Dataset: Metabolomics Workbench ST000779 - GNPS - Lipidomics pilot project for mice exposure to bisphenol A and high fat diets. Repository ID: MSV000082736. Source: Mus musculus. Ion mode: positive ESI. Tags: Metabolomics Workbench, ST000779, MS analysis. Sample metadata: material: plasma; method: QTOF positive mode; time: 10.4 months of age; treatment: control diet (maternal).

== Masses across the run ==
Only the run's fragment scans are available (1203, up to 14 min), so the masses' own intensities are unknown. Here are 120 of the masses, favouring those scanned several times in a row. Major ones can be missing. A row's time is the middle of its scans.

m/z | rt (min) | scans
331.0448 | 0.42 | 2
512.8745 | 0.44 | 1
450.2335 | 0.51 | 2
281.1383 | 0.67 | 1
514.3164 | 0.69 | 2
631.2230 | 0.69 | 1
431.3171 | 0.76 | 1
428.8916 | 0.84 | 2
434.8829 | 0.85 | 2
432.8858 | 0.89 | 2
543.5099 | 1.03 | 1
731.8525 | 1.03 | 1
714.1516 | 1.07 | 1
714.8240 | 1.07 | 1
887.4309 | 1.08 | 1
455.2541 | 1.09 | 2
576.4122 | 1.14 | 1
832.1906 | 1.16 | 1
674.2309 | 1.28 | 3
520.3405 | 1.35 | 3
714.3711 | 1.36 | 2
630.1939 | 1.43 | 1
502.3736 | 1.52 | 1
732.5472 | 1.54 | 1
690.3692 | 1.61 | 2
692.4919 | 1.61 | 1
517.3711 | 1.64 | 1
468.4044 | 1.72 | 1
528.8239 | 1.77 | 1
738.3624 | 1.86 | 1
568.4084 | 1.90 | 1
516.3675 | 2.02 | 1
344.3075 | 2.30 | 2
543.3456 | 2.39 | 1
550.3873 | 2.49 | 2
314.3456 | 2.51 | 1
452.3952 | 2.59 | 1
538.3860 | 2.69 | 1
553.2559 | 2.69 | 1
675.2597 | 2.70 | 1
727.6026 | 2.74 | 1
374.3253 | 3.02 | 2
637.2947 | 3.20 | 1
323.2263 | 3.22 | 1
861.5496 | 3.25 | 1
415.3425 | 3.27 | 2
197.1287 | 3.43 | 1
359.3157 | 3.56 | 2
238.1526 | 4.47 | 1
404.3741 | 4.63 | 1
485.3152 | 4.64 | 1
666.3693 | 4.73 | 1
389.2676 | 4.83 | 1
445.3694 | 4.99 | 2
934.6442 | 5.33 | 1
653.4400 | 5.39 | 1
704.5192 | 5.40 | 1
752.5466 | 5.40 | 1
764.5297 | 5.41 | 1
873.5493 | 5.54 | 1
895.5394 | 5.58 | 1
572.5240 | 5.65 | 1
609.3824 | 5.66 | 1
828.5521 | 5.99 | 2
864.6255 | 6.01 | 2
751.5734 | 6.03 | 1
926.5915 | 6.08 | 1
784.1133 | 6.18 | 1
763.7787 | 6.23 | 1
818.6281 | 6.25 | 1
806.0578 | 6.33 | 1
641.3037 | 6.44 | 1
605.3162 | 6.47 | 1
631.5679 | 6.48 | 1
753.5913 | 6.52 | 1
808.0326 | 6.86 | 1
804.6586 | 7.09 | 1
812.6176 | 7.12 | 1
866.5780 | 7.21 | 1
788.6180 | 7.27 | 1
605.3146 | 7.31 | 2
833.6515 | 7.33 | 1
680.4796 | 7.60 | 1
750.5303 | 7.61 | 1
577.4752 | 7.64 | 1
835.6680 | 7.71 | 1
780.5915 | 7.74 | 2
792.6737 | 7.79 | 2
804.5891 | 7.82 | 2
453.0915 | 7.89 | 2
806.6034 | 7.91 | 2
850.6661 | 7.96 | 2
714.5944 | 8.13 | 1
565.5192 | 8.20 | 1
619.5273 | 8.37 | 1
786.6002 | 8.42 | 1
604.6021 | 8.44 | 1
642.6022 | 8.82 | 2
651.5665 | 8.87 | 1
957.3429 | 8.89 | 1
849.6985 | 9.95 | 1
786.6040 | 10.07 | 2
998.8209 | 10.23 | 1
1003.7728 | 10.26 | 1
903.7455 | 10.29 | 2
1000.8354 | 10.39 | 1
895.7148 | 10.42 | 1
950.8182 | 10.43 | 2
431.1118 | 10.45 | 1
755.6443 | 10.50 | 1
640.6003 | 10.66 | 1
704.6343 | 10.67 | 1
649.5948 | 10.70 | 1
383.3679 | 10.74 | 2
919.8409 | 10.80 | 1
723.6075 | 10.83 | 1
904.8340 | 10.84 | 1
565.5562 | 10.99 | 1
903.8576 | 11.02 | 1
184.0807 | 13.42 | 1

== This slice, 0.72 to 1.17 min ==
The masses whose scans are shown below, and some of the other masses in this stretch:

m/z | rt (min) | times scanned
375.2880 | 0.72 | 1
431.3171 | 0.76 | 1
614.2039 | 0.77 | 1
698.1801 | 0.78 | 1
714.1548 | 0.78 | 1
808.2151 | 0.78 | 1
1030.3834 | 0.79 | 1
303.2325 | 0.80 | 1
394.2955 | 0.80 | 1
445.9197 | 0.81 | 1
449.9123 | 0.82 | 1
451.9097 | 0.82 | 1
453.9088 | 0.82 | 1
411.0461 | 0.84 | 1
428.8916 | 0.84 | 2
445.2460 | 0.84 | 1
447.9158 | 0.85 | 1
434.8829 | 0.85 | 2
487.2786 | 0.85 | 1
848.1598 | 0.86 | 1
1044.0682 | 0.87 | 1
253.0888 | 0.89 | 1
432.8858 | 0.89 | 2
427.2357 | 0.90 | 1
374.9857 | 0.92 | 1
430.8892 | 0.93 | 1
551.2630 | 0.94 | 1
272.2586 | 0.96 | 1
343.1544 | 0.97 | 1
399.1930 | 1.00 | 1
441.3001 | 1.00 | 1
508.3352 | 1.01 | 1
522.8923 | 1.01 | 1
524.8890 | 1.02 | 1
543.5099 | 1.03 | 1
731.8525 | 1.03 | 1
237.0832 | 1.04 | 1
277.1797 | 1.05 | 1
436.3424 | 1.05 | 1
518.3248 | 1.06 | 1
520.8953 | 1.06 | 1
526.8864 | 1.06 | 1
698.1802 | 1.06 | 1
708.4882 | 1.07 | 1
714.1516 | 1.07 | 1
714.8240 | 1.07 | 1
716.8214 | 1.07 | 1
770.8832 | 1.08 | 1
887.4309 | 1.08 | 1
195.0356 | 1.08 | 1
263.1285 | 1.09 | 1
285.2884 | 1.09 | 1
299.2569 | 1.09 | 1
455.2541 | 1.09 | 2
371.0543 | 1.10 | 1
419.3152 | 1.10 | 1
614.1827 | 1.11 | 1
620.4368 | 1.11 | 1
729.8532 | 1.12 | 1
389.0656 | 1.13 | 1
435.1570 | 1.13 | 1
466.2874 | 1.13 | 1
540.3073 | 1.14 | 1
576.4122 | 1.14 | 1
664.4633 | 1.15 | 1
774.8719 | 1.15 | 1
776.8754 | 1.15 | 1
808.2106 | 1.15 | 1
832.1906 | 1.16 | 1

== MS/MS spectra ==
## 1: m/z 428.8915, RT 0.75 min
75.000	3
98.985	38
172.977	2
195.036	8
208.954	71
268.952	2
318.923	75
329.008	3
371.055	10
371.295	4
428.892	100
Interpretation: Composition C9H16Cl6O4P+; not identified further. (p = 1.00) Class: Organic phosphoric acids and derivatives.

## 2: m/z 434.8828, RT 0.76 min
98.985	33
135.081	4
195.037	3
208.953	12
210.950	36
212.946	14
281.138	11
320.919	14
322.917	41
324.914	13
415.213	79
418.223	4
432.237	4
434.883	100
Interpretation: Reads as inorganic or metal-containing ion. (p = 0.80)

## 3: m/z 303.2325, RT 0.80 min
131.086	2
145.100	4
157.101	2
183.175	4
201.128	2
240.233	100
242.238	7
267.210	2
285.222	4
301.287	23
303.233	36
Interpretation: Tentative composition C20H31O2+. Much of the strong signal is not assigned to this ion.

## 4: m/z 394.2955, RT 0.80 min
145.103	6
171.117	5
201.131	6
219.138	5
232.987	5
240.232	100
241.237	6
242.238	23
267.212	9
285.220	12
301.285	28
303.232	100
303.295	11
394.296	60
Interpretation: Mass differences fit C3H9NO2 to 303.232. Fragment formulas: 303.232 C20H31O2+, 267.212 C20H27+, 240.232 C15H30NO+. Tentative composition C23H40NO4+. (p = 0.79)

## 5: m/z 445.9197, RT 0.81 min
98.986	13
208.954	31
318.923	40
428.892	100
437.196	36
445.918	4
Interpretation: Mass differences fit NH3 to 428.892. Fragment formulas: 428.892 C9H16Cl6O4P+, 208.954 C3H8Cl2O4P+. [M+NH4]+ of C9H15Cl6O4P, probably Tris(1,3-dichloro-2-propyl) phosphate, O=P(OC(CCl)CCl)(OC(CCl)CCl)OC(CCl)CCl. (p = 0.73).
Structure candidates for C9H15Cl6O4P [M+NH4]+, most likely first:
- Tris(1,3-dichloro-2-propyl) phosphate, O=P(OC(CCl)CCl)(OC(CCl)CCl)OC(CCl)CCl 0.73
- tris(2,3-dichloropropyl) phosphate, O=P(OCC(Cl)CCl)(OCC(Cl)CCl)OCC(Cl)CCl 0.07
- something else 0.20

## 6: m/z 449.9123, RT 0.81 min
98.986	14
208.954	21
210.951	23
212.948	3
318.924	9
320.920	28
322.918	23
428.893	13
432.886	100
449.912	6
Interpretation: Reads as inorganic or metal-containing ion. (p = 0.80)

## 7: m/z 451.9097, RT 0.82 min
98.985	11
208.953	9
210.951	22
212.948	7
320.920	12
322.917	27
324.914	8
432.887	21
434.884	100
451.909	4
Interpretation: Reads as inorganic or metal-containing ion. (p = 0.80)

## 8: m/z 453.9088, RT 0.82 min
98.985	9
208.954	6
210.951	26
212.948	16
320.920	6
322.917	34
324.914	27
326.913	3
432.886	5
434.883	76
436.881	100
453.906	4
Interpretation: Reads as inorganic or metal-containing ion. (p = 0.80)

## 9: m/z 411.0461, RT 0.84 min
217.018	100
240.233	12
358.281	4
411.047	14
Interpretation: Candidate ion formulas, none certain: C10H21O13P2+ 0.33. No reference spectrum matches.

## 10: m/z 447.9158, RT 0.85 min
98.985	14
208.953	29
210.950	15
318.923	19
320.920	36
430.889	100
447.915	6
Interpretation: Reads as inorganic or metal-containing ion. (p = 0.80)

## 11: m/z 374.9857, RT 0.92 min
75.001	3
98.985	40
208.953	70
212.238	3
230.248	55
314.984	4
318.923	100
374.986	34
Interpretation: Reads as inorganic or metal-containing ion. (p = 0.80)

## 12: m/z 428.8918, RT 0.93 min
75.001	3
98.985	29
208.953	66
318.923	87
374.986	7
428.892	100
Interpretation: Appears at about the same time as scan 5, and the two masses fit one molecule, C9H15Cl6O4P, as [M+NH4]+ there and [M+H]+ here. So this ion is probably C9H16Cl6O4P+.
Structure candidates for C9H15Cl6O4P [M+H]+, most likely first:
- Tris(1,3-dichloro-2-propyl) phosphate, O=P(OC(CCl)CCl)(OC(CCl)CCl)OC(CCl)CCl 0.11
- something else 0.89

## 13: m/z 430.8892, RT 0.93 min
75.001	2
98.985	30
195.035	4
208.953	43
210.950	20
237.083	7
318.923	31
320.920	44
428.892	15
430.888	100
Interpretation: Reads as inorganic or metal-containing ion. (p = 0.80)

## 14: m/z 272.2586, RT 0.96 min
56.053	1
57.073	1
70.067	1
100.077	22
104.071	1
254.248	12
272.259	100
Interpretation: Fragments: 254.248 C16H32NO+, 100.077 C5H10NO+. Composition C16H34NO2+; not identified further. (p = 1.00)

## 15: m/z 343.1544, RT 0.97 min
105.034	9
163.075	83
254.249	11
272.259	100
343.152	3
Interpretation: Peaks explained: 163.075 C10H11O2+, 105.034 C7H5O+. Tentative composition C20H23O5+. Much of the strong signal is not assigned to this ion.

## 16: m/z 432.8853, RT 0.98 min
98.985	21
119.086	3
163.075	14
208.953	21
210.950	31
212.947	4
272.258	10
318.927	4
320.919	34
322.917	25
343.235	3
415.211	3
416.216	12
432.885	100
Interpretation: Reads as inorganic or metal-containing ion. (p = 0.80)

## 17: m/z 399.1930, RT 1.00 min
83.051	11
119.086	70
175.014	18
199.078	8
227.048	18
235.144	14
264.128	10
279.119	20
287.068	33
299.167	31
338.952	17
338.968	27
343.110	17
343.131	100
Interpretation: Mass differences fit C4H8 to 343.131. By mass alone: 119.086 C9H11+. No confident formula. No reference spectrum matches.

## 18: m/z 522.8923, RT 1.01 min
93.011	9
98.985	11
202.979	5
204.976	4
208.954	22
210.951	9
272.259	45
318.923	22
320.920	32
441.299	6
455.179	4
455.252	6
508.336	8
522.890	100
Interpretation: Reads as inorganic or metal-containing ion. (p = 0.80)

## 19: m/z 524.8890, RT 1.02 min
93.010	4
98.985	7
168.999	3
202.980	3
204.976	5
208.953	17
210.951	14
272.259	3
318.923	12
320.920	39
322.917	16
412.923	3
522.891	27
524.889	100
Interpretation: Reads as inorganic or metal-containing ion. (p = 0.80)

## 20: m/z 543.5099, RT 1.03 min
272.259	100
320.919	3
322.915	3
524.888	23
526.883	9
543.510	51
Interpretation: Possibly a dimer of the ion at 272.259. Candidate ion formulas, none certain: C32H67N2O4+ 0.53. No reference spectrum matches.

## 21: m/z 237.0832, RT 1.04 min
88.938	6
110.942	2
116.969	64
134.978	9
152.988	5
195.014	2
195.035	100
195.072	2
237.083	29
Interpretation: Reads as inorganic or metal-containing ion. (p = 0.93)

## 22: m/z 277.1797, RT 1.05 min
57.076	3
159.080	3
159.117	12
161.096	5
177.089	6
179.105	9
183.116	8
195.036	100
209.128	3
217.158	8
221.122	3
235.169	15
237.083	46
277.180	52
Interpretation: Mass differences fit C2H2O to 235.169. Assigned product ions: 235.169 C15H23O2+, 217.158 C15H21O+, 159.117 C12H15+. Tentative composition C17H25O3+. Much of the strong signal is not assigned to this ion.

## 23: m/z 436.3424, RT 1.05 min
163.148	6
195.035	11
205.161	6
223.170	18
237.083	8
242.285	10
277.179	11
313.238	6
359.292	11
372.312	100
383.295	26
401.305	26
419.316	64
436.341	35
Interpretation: Peaks explained: 419.316 C26H43O4+, 372.312 C21H42NO4+. Composition C26H46NO4+; not identified further. (p = 0.98)

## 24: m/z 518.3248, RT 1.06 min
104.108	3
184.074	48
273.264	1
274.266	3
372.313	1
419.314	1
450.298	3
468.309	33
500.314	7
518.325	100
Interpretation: Assigned ions: 500.314 C26H47NO6P+, 468.309 C22H47NO7P+, 450.298 C22H45NO6P+, 184.074 C5H15NO4P+. LPC 18:3, C26H48NO7P, [M+H]+; lysophosphatidylcholine by its class-specific fragments.

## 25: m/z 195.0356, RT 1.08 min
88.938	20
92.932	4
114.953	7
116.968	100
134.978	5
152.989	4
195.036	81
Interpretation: Reads as inorganic or metal-containing ion. (p = 0.80)

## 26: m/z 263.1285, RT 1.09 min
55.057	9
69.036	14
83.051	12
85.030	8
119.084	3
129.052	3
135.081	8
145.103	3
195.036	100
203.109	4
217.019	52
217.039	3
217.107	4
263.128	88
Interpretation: Tentative composition C15H19O4+. A better scan would help confirm this. Much of the strong signal is not assigned to this ion.

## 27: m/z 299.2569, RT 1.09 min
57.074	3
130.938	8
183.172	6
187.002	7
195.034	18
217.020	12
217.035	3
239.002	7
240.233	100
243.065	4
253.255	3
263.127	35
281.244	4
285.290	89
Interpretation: Tentative composition C18H35O3+. A better scan would help confirm this. Much of the strong signal is not assigned to this ion.

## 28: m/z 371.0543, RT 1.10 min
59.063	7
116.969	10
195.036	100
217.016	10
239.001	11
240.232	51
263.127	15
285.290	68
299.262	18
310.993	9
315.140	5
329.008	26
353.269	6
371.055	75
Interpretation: Reads as metal adduct ion. A better scan would help confirm this. (p = 0.76)

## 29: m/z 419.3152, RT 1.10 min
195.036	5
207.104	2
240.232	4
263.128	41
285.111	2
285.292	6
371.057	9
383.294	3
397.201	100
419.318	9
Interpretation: Tentative composition C26H43O4+. A better scan would help confirm this.

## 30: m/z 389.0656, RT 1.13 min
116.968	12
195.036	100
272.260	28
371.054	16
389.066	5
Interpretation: Possibly a dimer of the ion at 195.036. Mass differences fit H2O to 371.054. No confident formula. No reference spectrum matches.

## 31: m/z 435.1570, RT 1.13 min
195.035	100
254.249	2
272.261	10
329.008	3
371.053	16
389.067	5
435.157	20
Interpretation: Tentative composition C24H28KO5+. Another ion of the same compound would help confirm this. Much of the strong signal is not assigned to this ion.

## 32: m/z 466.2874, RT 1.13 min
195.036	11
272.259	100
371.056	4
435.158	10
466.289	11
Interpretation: Candidate ion formulas, none certain: C29H41NO2P+ 0.17. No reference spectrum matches.

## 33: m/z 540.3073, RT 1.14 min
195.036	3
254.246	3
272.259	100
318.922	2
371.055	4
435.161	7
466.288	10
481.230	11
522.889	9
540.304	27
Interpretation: Appears at about the same time as scan 24, and the two masses fit one molecule, C26H48NO7P, as [M+H]+ there and [M+Na]+ here. Tentatively the lipid LPC 18:3 (C26H48NO7P, [M+Na]+). Another ion of the same compound would help confirm this. (p = 0.57)

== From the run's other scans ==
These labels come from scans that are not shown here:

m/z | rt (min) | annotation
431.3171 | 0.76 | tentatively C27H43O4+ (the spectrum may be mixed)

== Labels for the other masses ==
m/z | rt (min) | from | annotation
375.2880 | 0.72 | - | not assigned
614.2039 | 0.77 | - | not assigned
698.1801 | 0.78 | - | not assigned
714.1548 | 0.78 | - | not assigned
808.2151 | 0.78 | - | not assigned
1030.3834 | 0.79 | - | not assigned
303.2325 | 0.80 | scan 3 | tentatively C20H31O2+ (the spectrum may be mixed)
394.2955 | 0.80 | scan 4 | tentatively C23H40NO4+
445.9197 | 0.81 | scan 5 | likely Tris(1,3-dichloro-2-propyl) phosphate, C9H15Cl6O4P [M+NH4]+, usually a lab contaminant
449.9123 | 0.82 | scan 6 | probably an inorganic or metal-containing ion
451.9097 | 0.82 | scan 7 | probably an inorganic or metal-containing ion
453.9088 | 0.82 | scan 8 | probably an inorganic or metal-containing ion
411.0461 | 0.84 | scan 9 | not assigned
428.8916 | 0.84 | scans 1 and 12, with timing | probably [M+H]+ of the molecule that gives 445.9197 (likely Tris(1,3-dichloro-2-propyl) phosphate), usually a lab contaminant
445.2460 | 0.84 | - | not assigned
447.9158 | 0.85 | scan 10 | probably an inorganic or metal-containing ion
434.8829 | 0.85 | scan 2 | probably an inorganic or metal-containing ion
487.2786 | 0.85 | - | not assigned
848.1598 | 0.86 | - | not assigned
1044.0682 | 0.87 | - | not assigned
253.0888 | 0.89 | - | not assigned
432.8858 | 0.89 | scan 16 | probably an inorganic or metal-containing ion
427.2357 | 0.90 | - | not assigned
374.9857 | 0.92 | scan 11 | probably an inorganic or metal-containing ion
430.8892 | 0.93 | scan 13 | probably an inorganic or metal-containing ion
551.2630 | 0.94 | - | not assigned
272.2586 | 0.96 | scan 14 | C16H34NO2+
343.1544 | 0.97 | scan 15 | tentatively C20H23O5+ (the spectrum may be mixed)
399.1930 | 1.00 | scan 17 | not assigned
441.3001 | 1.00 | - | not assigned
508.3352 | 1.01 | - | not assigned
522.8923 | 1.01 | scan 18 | probably an inorganic or metal-containing ion
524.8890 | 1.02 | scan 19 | probably an inorganic or metal-containing ion
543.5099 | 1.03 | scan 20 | not assigned
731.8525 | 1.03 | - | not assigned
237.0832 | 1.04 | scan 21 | probably an inorganic or metal-containing ion
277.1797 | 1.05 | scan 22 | tentatively C17H25O3+ (the spectrum may be mixed)
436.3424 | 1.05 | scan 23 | C26H46NO4+
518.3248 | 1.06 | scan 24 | LPC 18:3, C26H48NO7P [M+H]+
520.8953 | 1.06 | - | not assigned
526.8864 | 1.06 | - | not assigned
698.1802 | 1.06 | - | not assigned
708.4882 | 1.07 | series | likely a PEG-type polymer or detergent, in a series 44.026 Da apart in neutral mass
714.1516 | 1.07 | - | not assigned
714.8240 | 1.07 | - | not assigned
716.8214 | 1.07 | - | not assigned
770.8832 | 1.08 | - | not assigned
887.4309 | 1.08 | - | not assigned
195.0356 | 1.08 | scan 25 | probably an inorganic or metal-containing ion
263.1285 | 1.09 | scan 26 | tentatively C15H19O4+ (the spectrum may be mixed)
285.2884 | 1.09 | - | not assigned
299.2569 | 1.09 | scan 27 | tentatively C18H35O3+ (the spectrum may be mixed)
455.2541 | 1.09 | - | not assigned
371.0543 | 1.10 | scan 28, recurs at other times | probably a metal adduct ion (perhaps background, or a peak's tail)
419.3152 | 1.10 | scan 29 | tentatively C26H43O4+
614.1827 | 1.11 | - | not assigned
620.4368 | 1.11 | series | likely a PEG-type polymer or detergent, in a series 44.026 Da apart in neutral mass
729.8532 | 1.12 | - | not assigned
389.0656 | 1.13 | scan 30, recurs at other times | not assigned (perhaps background, or a peak's tail)
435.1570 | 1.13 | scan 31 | tentatively C24H28KO5+ (the spectrum may be mixed)
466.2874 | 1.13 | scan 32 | not assigned
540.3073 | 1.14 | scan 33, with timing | probably [M+Na]+ of the molecule that gives 518.3248 (LPC 18:3)
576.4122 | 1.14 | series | likely a PEG-type polymer or detergent, in a series 44.026 Da apart in neutral mass
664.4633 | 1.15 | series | likely a PEG-type polymer or detergent, in a series 44.026 Da apart in neutral mass
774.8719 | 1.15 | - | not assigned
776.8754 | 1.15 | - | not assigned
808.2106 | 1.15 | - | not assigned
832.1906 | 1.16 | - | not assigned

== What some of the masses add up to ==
- At 0.81 min, 2 masses probably come from one molecule, likely Tris(1,3-dichloro-2-propyl) phosphate (C9H15Cl6O4P), usually a lab contaminant: 445.9197 [M+NH4]+ and 428.8916 [M+H]+.
- At 1.06 min, 2 masses probably come from one molecule, LPC 18:3 (C26H48NO7P): 518.3248 [M+H]+ and 540.3073 [M+Na]+.